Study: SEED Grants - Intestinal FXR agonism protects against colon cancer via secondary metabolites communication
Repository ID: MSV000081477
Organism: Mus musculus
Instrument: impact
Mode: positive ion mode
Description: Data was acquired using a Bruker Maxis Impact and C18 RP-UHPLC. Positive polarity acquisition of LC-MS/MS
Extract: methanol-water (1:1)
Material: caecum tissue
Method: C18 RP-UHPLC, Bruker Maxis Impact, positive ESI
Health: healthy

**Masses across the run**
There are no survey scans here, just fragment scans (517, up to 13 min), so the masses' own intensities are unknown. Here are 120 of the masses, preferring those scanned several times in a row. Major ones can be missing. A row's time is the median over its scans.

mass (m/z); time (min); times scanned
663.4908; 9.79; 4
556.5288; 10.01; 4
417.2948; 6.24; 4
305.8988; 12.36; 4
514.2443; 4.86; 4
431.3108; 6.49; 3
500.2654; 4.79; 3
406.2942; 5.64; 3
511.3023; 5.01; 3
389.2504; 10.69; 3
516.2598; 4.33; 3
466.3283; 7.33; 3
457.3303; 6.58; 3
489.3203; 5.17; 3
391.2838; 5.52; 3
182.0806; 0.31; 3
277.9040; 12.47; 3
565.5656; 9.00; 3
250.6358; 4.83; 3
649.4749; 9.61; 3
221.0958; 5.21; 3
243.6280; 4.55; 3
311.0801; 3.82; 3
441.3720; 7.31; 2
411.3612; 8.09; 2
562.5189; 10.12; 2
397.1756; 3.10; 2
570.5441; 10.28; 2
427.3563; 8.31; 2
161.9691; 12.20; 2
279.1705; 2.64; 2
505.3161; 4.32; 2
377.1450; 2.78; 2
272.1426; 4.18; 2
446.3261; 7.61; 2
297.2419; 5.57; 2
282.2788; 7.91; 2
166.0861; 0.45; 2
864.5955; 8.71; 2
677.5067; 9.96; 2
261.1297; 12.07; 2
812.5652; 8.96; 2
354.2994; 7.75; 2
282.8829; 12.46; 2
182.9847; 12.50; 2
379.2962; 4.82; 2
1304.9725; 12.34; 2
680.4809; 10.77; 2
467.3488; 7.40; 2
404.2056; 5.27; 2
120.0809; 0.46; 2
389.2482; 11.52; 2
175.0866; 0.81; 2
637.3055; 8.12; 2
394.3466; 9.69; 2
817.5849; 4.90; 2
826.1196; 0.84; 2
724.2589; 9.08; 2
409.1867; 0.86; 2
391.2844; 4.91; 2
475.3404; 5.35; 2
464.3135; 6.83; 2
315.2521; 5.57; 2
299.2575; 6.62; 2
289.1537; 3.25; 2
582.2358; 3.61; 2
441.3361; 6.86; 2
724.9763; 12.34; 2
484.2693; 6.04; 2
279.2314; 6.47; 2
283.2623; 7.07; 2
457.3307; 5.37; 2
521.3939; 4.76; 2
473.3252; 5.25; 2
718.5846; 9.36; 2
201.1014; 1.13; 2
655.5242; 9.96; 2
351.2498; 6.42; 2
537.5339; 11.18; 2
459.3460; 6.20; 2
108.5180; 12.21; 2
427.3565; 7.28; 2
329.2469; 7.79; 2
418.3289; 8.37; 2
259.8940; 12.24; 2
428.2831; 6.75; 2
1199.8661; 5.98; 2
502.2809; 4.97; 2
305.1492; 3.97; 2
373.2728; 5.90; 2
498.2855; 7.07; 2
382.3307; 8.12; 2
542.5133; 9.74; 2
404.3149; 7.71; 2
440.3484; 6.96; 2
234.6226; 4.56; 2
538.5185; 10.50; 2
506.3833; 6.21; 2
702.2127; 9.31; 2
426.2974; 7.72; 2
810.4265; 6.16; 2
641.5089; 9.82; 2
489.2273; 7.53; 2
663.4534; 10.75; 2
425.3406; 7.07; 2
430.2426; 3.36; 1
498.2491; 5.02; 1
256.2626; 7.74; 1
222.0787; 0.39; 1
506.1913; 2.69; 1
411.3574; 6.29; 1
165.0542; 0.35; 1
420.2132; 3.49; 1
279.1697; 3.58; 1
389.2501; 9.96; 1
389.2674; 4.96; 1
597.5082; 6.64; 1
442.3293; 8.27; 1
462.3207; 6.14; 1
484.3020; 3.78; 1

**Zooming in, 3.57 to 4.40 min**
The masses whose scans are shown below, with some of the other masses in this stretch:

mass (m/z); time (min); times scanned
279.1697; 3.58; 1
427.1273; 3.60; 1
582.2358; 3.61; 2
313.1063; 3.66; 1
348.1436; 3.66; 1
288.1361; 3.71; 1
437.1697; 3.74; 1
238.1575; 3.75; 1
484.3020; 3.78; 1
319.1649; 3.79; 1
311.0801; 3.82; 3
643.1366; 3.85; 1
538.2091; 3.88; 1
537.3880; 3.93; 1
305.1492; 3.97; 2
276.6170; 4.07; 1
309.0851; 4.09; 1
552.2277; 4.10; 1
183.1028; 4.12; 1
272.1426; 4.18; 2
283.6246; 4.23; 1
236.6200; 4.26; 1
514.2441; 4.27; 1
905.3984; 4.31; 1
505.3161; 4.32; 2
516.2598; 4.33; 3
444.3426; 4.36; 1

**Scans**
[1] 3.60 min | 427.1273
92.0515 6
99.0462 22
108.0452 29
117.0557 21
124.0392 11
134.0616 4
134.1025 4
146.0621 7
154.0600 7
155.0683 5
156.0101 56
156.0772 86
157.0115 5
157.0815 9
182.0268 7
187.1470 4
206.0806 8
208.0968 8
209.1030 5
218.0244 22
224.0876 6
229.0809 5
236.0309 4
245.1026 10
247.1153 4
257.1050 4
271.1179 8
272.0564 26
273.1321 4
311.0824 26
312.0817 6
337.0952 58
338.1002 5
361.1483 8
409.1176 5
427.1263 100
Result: Likely formula C17H22N4O7S ([M+H]+, ion C17H23N4O7S+). Confidence 0.94. Likely class: Benzene and substituted derivatives.

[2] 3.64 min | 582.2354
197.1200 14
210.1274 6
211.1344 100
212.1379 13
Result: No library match. Formula: undetermined.

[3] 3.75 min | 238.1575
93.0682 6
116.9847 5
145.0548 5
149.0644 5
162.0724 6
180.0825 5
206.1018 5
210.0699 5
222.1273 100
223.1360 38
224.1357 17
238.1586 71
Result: The ion is C17H20N+. This scan alone may not settle the call. Confidence 0.96.
Chance of each structure:
- 4-[(E)-2-(4-tert-butylphenyl)ethenyl]pyridine, CC(C)(C)c1ccc(C=Cc2ccncc2)cc1 as [M+H]+: 0.10
- 1,4,5,8,9-pentamethylcarbazole, Cc1ccc(C)c2c1c1c(C)ccc(C)c1n2C as [M+H]+: 0.07
- trimethyl-[4-(2-phenylethenyl)phenyl]azanium, C[N+](C)(C)c1ccc(C=Cc2ccccc2)cc1 as [M]+: 0.03
- other: 0.80

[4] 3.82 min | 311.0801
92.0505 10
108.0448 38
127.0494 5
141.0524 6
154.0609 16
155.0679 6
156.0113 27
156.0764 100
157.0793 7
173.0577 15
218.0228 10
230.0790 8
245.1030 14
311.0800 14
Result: Likely Sulfadimethoxine, COc1cc(NS(=O)(=O)c2ccc(N)cc2)nc(OC)n1 (C12H14N4O4S, [M+H]+). Confidence 0.79. Likely class: Benzene and substituted derivatives.
Chance of each structure for C12H14N4O4S [M+H]+:
- Sulfadimethoxine, COc1cc(NS(=O)(=O)c2ccc(N)cc2)nc(OC)n1: 0.79
- sulphamoprine, COc1cc(OC)nc(NS(=O)(=O)c2ccc(N)cc2)n1: 0.09
- Sulfadoxine, COc1ncnc(NS(=O)(=O)c2ccc(N)cc2)c1OC: 0.05
- other: 0.07

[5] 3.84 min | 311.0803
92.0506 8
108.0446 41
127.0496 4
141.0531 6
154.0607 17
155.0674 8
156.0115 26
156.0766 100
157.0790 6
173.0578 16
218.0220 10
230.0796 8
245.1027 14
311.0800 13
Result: Likely Sulfadimethoxine, COc1cc(NS(=O)(=O)c2ccc(N)cc2)nc(OC)n1 (C12H14N4O4S, [M+H]+). Confidence 0.78. Likely class: Benzene and substituted derivatives.
Chance of each structure for C12H14N4O4S [M+H]+:
- Sulfadimethoxine, COc1cc(NS(=O)(=O)c2ccc(N)cc2)nc(OC)n1: 0.78
- sulphamoprine, COc1cc(OC)nc(NS(=O)(=O)c2ccc(N)cc2)n1: 0.09
- Sulfadoxine, COc1ncnc(NS(=O)(=O)c2ccc(N)cc2)c1OC: 0.05
- other: 0.08

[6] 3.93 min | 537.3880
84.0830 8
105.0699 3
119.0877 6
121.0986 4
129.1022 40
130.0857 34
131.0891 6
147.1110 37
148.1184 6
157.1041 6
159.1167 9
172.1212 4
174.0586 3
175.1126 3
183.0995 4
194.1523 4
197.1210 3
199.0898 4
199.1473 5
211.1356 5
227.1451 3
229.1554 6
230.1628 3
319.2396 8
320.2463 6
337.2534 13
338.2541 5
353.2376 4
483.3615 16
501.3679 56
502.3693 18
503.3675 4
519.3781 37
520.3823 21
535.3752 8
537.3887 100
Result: Likely formula C30H52N2O6 ([M+H]+, ion C30H53N2O6+). Confidence 0.96. Likely class: Steroids and steroid derivatives.

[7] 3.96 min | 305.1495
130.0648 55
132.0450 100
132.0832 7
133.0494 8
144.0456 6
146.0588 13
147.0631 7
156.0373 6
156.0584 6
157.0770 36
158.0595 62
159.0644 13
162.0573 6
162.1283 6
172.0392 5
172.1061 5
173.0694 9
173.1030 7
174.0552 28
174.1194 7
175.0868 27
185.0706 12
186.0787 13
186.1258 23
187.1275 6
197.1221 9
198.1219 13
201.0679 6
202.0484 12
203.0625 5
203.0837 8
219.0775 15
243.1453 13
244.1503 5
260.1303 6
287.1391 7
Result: Tentative composition C16H21N2O4+. Another ion of the same compound would help confirm this. Confidence 0.62.

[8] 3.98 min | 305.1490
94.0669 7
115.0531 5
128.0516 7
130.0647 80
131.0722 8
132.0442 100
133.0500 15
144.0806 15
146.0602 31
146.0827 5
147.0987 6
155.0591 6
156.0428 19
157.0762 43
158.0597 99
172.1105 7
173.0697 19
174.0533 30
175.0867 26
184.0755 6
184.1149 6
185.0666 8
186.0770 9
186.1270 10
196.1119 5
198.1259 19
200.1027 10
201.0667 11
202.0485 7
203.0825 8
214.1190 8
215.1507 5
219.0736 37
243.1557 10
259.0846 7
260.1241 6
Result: Likely formula C16H20N2O4 ([M+H]+, ion C16H21N2O4+). Confidence 0.89.

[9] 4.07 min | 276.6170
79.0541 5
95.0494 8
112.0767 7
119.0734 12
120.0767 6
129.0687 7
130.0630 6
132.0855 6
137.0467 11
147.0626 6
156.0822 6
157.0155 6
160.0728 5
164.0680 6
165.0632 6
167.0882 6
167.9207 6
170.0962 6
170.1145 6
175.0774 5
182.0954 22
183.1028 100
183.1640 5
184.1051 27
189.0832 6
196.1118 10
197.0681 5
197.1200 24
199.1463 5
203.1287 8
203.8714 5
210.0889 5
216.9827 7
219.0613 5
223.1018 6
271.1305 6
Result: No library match. Formula: undetermined.

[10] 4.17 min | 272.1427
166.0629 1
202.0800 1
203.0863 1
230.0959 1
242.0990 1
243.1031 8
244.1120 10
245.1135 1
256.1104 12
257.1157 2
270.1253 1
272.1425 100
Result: Likely formula C20H17N ([M+H]+, ion C20H18N+). This scan alone may not settle the call. Confidence 0.72.

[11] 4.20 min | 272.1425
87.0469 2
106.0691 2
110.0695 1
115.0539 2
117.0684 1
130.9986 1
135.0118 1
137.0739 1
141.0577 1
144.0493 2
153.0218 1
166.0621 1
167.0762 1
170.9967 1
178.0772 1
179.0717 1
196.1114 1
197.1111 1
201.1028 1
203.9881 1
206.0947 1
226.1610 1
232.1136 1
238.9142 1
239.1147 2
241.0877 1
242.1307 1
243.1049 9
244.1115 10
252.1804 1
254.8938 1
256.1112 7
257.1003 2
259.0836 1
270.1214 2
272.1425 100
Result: Tentative composition C20H18N+.

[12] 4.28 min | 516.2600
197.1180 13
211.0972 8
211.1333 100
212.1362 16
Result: Tentative composition C28H38NO8+. This scan alone may not settle the call. Confidence 0.56.

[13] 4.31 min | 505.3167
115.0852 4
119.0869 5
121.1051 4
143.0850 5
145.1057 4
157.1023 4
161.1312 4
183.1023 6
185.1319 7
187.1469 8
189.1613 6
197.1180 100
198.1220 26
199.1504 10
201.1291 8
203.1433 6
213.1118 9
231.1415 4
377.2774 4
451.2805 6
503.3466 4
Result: Tentative composition C29H45O7+. This scan alone may not settle the call.

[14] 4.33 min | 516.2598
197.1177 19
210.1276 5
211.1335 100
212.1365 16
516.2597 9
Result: Tentative composition C28H38NO8+. This scan alone may not settle the call. Confidence 0.57.

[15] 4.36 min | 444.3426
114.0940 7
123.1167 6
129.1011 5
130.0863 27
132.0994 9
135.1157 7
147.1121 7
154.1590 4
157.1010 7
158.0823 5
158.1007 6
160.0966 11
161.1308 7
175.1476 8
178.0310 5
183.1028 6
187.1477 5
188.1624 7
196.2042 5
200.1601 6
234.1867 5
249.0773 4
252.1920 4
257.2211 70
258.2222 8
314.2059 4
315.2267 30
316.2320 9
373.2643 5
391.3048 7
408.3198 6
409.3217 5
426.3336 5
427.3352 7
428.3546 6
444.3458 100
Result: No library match. Ranked ion formulas (unconfirmed): C23H46N3O5+, score 0.65. Top candidate: [M+H]+ of C23H45N3O5. Fragments with one fitting formula: 160.0966 C7H14NO3+, 157.1010 C12H13+, 147.1121 C6H15N2O2+, 130.0863 C6H12NO2+, 123.1167 C9H15+.

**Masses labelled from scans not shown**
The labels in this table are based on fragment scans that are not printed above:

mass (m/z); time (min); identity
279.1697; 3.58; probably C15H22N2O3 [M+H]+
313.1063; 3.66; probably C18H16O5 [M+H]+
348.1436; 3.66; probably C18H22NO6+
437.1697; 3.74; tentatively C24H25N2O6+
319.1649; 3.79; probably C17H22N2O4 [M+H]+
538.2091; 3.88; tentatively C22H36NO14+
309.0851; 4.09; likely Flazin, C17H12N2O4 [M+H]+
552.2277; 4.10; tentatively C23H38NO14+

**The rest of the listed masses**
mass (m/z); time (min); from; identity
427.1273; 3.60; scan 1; probably C17H22N4O7S [M+H]+
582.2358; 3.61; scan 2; not assigned
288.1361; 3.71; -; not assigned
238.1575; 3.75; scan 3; probably C17H20N+
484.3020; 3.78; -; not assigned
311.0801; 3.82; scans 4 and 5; likely Sulfadimethoxine, C12H14N4O4S [M+H]+, often an added standard
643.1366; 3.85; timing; probably [2M+Na]+ of the molecule that gives 311.0801 (likely Sulfadimethoxine), often an added standard
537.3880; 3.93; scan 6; probably C30H52N2O6 [M+H]+
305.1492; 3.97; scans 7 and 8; probably C16H20N2O4 [M+H]+
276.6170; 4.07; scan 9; not assigned
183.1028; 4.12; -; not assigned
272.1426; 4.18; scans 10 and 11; probably C20H17N [M+H]+
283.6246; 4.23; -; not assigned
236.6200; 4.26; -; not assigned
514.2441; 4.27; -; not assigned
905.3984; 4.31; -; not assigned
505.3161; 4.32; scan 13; tentatively C29H45O7+
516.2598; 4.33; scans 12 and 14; tentatively C28H38NO8+
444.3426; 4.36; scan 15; not assigned

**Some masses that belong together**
- At 3.82 min, 2 masses probably come from one molecule, likely Sulfadimethoxine (C12H14N4O4S), often an added standard: 311.0801 [M+H]+ and 643.1366 [2M+Na]+.